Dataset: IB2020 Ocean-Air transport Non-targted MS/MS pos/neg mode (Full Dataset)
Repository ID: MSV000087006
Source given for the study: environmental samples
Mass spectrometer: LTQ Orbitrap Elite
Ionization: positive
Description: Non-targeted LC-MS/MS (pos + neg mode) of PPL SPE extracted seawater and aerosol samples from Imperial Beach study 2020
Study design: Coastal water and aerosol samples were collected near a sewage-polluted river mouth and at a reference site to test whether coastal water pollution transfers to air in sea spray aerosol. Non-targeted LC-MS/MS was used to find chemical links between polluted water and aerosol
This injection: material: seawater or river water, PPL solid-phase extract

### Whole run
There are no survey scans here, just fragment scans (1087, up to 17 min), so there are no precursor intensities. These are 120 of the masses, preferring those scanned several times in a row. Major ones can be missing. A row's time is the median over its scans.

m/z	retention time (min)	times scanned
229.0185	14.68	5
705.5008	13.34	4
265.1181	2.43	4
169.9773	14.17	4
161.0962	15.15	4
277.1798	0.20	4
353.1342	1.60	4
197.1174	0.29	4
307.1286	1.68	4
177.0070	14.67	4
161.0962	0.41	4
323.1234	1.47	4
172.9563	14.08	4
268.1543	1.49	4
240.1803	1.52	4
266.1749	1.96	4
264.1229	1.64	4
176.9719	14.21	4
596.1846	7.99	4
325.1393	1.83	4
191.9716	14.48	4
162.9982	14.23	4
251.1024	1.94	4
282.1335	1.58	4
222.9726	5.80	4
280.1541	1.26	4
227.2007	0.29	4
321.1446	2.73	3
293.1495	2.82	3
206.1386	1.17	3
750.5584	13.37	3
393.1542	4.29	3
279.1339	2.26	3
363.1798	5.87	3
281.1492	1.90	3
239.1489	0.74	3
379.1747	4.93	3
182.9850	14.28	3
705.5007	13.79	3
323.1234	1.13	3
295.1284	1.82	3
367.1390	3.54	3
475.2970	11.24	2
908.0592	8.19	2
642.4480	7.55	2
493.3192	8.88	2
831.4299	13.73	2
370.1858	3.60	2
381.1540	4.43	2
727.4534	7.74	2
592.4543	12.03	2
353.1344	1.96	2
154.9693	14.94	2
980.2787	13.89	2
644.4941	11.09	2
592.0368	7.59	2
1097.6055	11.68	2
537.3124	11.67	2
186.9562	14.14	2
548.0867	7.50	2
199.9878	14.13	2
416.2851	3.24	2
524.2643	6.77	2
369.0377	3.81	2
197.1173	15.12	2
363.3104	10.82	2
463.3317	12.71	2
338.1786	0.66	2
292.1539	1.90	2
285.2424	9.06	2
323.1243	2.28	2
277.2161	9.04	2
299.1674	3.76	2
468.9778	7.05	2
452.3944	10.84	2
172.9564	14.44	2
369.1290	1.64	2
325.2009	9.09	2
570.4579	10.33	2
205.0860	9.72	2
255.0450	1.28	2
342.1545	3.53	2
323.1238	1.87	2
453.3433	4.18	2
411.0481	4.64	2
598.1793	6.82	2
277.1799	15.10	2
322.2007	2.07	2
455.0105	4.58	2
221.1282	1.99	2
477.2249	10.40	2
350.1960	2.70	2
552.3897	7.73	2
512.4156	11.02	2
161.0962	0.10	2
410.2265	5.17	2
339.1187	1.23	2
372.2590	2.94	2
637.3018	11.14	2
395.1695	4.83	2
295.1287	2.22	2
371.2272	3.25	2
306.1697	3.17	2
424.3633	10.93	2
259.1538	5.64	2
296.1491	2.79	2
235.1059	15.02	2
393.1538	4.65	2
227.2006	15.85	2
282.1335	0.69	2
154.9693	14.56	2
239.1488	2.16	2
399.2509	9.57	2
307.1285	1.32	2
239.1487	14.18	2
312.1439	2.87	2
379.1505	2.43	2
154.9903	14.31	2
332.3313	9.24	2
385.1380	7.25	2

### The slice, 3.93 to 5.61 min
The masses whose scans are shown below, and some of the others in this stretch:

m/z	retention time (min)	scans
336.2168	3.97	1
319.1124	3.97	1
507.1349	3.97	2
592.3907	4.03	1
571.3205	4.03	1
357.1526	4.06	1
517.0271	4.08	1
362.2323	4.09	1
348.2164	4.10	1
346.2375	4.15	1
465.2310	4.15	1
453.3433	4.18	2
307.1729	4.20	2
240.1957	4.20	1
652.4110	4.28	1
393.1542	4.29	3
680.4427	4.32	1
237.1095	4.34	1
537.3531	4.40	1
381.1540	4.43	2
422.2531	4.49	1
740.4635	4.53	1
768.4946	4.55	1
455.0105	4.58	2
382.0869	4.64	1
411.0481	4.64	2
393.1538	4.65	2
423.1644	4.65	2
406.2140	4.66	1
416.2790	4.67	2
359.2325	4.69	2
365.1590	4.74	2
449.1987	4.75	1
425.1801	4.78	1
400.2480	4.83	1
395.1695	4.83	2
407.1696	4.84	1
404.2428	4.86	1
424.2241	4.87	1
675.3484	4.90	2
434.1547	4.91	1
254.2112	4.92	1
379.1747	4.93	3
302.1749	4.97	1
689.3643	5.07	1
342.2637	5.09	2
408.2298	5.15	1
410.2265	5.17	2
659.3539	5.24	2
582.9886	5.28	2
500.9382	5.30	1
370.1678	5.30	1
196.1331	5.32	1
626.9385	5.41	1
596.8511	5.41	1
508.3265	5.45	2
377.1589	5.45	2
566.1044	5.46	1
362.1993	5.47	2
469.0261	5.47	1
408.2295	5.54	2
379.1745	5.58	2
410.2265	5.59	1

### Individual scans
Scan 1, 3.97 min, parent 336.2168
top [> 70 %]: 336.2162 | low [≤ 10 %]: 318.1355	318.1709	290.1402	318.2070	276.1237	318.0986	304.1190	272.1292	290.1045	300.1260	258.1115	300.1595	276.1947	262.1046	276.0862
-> Likely calcium adduct ion: CaC13H34N3O4+. Estimated probability 0.58.

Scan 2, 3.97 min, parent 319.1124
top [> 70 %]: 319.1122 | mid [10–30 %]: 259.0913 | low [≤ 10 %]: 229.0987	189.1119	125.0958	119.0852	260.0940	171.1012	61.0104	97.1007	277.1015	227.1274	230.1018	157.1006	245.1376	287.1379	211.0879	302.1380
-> Neutral losses: C2H4O2 to 259.0913. Fragments with one fitting formula: 157.1006 C12H13+, 125.0958 C8H13O+, 119.0852 C9H11+, 97.1007 C7H13+.

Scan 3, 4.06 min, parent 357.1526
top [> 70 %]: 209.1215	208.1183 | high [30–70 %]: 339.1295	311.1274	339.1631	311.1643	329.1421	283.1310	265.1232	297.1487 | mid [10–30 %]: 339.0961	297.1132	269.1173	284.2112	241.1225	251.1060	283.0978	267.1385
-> Unknown.

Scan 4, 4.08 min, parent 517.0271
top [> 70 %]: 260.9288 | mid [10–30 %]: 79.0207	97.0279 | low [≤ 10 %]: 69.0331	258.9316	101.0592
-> Fragments with one fitting formula: 101.0592 C5H9O2+, 97.0279 C5H5O2+, 69.0331 C4H5O+.

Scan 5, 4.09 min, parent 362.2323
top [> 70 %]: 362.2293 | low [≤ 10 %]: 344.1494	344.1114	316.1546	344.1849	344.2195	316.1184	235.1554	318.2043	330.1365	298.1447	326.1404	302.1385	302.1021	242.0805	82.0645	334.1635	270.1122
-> Ion formula C21H32NO4+; adduct and structure open. A better scan would help confirm this.

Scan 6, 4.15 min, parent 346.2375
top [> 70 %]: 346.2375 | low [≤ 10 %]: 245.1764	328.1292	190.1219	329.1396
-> Ion formula probably C21H32NO3+. Estimated probability 0.68.
Peak formulas, by exact mass: 190.1219 C12H16NO+ (loss of C9H16O2); 245.1764 C16H23NO+•; 346.2375 C21H32NO3+ precursor

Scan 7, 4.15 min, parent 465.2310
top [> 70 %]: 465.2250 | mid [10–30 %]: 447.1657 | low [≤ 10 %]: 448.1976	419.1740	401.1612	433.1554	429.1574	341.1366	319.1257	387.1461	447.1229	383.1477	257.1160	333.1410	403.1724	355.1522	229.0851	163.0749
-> No annotation.

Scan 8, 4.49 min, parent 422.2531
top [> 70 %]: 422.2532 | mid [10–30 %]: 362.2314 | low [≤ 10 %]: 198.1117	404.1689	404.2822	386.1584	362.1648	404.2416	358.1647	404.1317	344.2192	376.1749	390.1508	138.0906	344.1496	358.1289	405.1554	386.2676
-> Ion formula probably C23H36NO6+. Estimated probability 0.59.
Peak formulas, by exact mass: 138.0906 C8H12NO+; 198.1117 C10H16NO3+; 362.2314 C21H32NO4+ (loss of C2H4O2); 404.2416 C23H34NO5+ (loss of H2O); 422.2532 C23H36NO6+ precursor

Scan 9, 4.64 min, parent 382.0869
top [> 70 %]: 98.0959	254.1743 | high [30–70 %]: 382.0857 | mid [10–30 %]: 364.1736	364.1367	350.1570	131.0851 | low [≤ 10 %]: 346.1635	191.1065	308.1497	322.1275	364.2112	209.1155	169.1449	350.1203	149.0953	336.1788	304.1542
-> Fragments with one fitting formula: 149.0953 C10H13O+, 131.0851 C10H11+, 98.0959 C6H12N+.

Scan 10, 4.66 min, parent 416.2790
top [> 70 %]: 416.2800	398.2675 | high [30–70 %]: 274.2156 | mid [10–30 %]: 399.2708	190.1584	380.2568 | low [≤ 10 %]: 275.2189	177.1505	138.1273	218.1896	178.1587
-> Likely formula C25H37NO4 ([M+H]+, ion C25H38NO4+). Estimated probability 0.92.
Chance of each structure for C25H37NO4 [M+H]+: 0.07 Cytochrysin B, CC1=CC2C=C(C)C(C)C3C(CC(C)C)NC(=O)C23OC(=O)C=CC(O)CC(C)C1; 0.05 Phomacin C, CC1=CC2C=C(C)C(C)C3C(CC(C)C)NC(=O)C23C(=O)C=CC(O)CC(CO)C1; 0.88 none of these
Peak formulas, by exact mass: 138.1273 C9H16N+; 178.1587 C12H20N+; 190.1584 C13H20N+; 218.1896 C15H24N+ (loss of C10H14O4); 274.2156 C18H28NO+ (loss of C7H10O3); 380.2568 C25H34NO2+ (loss of 2 H2O); 398.2675 C25H36NO3+ (loss of H2O); 416.2800 C25H38NO4+ precursor

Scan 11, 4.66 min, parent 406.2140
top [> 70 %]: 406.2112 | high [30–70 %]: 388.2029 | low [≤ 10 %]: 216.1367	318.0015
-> Likely formula C23H32ClNO3 ([M+H]+, ion C23H33ClNO3+). Estimated probability 0.82.
Chance of each structure for C23H32ClNO3 [M+H]+: 0.46 halichlorine, CC1C=CC(O)C=C(Cl)CCOC(=O)C2=CCC3CCCC4(CCCC14)N3C2; 0.54 none of these
Peak formulas, by exact mass: 216.1367 C14H18NO+ (loss of C9H15ClO2); 388.2029 C23H31ClNO2+ (loss of H2O); 406.2112 C23H33ClNO3+ precursor

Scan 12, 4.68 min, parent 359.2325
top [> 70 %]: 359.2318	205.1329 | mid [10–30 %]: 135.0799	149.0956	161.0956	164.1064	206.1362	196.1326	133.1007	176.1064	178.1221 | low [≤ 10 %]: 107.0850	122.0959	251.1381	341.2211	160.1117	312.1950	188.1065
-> Ion formula C21H31N2O3+; adduct and structure open. Estimated probability 0.93.
Peak formulas, by exact mass: 107.0850 C8H11+; 122.0959 C8H12N+; 133.1007 C10H13+; 135.0799 C9H11O+; 149.0956 C10H13O+; 160.1117 C11H14N+ (loss of C10H17NO3); 161.0956 C11H13O+ (loss of C10H18N2O2); 164.1064 C10H14NO+ (loss of C11H17NO2); 176.1064 C11H14NO+ (loss of C10H17NO2); 178.1221 C11H16NO+ (loss of C10H15NO2); 188.1065 C12H14NO+ (loss of C9H17NO2); 196.1326 C11H18NO2+ (loss of C10H13NO); 205.1329 C12H17N2O+ (loss of C9H14O2); 251.1381 C13H19N2O3+ (loss of C8H12); 312.1950 C20H26NO2+ (loss of CH5NO); 341.2211 C21H29N2O2+ (loss of H2O); 359.2318 C21H31N2O3+ precursor

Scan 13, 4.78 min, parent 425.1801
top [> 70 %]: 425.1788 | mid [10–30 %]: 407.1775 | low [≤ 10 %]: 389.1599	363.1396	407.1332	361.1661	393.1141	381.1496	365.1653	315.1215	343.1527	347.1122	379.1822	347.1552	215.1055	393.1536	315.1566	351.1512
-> Ion formula probably C21H29O9+. Estimated probability 0.57.
Peak formulas, by exact mass: 215.1055 C14H15O2+; 315.1215 C18H19O5+; 343.1527 C20H23O5+; 347.1122 C18H19O7+; 393.1536 C20H25O8+ (loss of CH4O); 425.1788 C21H29O9+ precursor

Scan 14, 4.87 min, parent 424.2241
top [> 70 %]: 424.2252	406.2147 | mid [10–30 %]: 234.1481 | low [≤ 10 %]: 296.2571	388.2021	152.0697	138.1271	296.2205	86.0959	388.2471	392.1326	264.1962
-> Ion formula probably C23H35ClNO4+. A better scan would help confirm this.

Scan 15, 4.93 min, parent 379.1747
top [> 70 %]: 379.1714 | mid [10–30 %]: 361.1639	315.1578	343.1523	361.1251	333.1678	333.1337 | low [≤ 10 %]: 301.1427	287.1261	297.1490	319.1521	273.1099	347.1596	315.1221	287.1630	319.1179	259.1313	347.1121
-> Likely formula C20H26O7 ([M+H]+, ion C20H27O7+). Estimated probability 0.97.
Peak formulas, by exact mass: 259.1313 C16H19O3+ (loss of C4H8O4); 287.1261 C17H19O4+ (loss of C3H8O3); 287.1630 C18H23O3+ (loss of C2H4O4); 301.1427 C18H21O4+ (loss of C2H6O3); 315.1221 C18H19O5+; 315.1578 C19H23O4+ (loss of CH2O2 + H2O); 319.1521 C18H23O5+ (loss of C2H4O2); 333.1678 C19H25O5+ (loss of CH2O2); 343.1523 C20H23O5+ (loss of 2 H2O); 361.1639 C20H25O6+ (loss of H2O); 379.1714 C20H27O7+ precursor

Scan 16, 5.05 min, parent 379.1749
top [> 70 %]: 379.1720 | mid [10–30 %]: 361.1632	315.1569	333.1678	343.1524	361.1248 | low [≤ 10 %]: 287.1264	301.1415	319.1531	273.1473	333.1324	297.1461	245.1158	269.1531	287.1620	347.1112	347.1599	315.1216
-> Likely formula C20H26O7 ([M+H]+, ion C20H27O7+). Estimated probability 0.97.
Peak formulas, by exact mass: 245.1158 C15H17O3+ (loss of C5H10O4); 269.1531 C18H21O2+ (loss of C2H6O5); 273.1473 C17H21O3+ (loss of C3H6O4); 287.1264 C17H19O4+ (loss of C3H8O3); 301.1415 C18H21O4+ (loss of C2H6O3); 315.1216 C18H19O5+; 315.1569 C19H23O4+ (loss of CH2O2 + H2O); 319.1531 C18H23O5+ (loss of C2H4O2); 333.1324 C18H21O6+ (loss of C2H6O); 333.1678 C19H25O5+ (loss of CH2O2); 343.1524 C20H23O5+ (loss of 2 H2O); 361.1632 C20H25O6+ (loss of H2O); 379.1720 C20H27O7+ precursor

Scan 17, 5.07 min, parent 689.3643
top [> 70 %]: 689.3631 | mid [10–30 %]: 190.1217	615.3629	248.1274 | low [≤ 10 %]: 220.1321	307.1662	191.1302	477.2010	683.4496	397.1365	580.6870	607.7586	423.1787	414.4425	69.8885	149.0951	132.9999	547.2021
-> Neutral losses: C2H2O3 to 615.3629. Fragments with one fitting formula: 149.0951 C10H13O+. Formula candidates: C36H53N2O11+ 0.14.

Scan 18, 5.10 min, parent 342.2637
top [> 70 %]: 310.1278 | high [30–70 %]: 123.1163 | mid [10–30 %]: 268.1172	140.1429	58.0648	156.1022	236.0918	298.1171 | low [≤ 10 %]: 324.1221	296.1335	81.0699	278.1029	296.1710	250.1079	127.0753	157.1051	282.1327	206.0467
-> Fragments with one fitting formula: 140.1429 C9H18N+, 123.1163 C9H15+, 81.0699 C6H9+, 58.0648 C3H8N+.

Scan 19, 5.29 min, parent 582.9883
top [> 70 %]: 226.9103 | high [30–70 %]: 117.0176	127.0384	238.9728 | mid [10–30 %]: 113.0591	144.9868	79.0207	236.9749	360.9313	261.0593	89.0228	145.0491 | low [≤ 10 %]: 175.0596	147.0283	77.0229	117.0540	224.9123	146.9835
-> Fragments with one fitting formula: 147.0283 C5H7O5+, 145.0491 C6H9O4+, 127.0384 C6H7O3+, 117.0540 C5H9O3+, 117.0176 C4H5O4+, 113.0591 C6H9O2+, 89.0228 C3H5O3+, 77.0229 C2H5O3+.

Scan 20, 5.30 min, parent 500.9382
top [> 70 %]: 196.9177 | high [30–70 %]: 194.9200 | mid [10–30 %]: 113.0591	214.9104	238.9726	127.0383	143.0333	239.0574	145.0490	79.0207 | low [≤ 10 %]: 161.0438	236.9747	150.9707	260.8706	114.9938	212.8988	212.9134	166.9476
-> Likely inorganic or metal-containing ion. Estimated probability 0.80.

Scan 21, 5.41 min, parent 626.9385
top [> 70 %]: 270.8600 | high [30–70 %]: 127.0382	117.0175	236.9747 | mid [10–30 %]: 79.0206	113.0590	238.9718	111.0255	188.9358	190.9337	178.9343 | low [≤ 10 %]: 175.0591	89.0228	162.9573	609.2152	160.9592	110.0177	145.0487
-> Fragments with one fitting formula: 127.0382 C6H7O3+, 117.0175 C4H5O4+, 113.0590 C6H9O2+, 89.0228 C3H5O3+.

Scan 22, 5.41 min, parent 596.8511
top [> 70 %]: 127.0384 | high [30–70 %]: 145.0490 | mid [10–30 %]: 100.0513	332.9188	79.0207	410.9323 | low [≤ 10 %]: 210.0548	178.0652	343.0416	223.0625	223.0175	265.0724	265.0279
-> Fragments with one fitting formula: 145.0490 C6H9O4+, 127.0384 C6H7O3+.

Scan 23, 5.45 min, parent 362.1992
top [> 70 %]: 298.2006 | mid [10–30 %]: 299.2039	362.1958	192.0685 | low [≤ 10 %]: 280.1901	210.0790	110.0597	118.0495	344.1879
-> Ion formula probably C17H32NO5S+. A better scan would help confirm this. Estimated probability 0.79.
Peak formulas, by exact mass: 110.0597 C6H8NO+; 118.0495 C4H8NO3+; 192.0685 C7H14NO3S+ (loss of C10H18O2); 210.0790 C7H16NO4S+ (loss of C10H16O); 280.1901 C16H26NO3+; 298.2006 C16H28NO4+ (loss of CH4OS); 344.1879 C17H30NO4S+ (loss of H2O); 362.1958 C17H32NO5S+ precursor

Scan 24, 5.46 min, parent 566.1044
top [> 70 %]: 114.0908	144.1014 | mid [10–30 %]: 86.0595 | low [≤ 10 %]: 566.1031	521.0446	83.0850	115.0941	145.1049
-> Fragments with one fitting formula: 144.1014 C7H14NO2+, 114.0908 C6H12NO+, 86.0595 C4H8NO+, 83.0850 C6H11+.

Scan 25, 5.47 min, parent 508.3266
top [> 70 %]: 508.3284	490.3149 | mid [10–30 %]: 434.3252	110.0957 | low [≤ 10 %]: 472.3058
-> Neutral losses: H2O to 490.3149, C2H2O3 to 434.3252. Formula candidates: C28H46NO7+ 0.96. Under C28H46NO7+: assigned ions: 490.3149 C28H44NO6+, 434.3252 C26H44NO4+, 110.0957 C7H12N+.

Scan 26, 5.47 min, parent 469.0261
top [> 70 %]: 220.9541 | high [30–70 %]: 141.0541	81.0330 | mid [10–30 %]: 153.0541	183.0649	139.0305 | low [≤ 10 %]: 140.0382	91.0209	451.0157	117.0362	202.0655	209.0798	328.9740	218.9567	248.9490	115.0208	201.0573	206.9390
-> Fragments with one fitting formula: 153.0541 C8H9O3+, 141.0541 C7H9O3+, 81.0330 C5H5O+.

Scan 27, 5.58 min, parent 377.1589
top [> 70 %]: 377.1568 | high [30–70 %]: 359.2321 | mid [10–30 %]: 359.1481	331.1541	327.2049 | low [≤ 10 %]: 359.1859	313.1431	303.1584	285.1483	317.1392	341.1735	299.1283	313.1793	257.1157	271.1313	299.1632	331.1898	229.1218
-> Likely formula C20H24O7 ([M+H]+, ion C20H25O7+).

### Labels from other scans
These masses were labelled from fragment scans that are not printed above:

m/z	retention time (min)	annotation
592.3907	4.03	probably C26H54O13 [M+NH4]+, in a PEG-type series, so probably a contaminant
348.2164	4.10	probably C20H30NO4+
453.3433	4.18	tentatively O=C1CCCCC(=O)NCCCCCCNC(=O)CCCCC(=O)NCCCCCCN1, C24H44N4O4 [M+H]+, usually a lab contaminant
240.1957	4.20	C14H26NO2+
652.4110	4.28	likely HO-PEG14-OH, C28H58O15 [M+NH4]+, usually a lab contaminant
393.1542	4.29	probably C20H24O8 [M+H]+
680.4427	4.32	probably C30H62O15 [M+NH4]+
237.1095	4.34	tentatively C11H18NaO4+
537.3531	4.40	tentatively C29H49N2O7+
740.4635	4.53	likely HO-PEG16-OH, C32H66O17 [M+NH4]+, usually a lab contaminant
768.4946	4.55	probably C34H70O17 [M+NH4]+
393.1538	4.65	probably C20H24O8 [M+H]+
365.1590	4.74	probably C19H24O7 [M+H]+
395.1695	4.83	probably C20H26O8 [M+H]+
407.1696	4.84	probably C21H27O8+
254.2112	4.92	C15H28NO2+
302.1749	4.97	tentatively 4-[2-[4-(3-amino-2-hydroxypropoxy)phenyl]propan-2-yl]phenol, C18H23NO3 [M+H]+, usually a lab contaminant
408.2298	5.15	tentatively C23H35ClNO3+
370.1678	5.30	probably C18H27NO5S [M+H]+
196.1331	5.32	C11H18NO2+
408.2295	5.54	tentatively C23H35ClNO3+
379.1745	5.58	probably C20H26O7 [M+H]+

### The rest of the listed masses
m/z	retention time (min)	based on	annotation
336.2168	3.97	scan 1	probably a calcium adduct ion
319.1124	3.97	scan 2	unknown
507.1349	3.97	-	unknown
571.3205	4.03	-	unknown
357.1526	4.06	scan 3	unknown
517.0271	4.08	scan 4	unknown
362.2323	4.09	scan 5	probably C21H32NO4+
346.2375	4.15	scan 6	tentatively C21H32NO3+
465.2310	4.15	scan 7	unknown
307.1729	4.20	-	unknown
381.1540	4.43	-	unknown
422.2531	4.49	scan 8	tentatively C23H36NO6+
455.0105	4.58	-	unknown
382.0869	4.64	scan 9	unknown
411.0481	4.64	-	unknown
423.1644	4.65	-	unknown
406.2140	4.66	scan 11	probably C23H32ClNO3 [M+H]+
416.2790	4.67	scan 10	probably C25H37NO4 [M+H]+
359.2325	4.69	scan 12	C21H31N2O3+
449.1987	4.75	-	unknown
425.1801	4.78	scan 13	tentatively C21H29O9+
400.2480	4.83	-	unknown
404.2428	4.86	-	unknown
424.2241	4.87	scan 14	tentatively C23H35ClNO4+
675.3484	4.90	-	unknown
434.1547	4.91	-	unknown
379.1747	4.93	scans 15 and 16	probably C20H26O7 [M+H]+
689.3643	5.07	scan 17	unknown
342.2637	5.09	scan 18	unknown
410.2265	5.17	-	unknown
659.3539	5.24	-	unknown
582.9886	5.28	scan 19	unknown
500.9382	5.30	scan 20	probably an inorganic or metal-containing ion
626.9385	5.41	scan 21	unknown
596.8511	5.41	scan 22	unknown
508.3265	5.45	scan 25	unknown
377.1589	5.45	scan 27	probably C20H24O7 [M+H]+
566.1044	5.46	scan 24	unknown
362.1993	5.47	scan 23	tentatively C17H32NO5S+
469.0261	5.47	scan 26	unknown
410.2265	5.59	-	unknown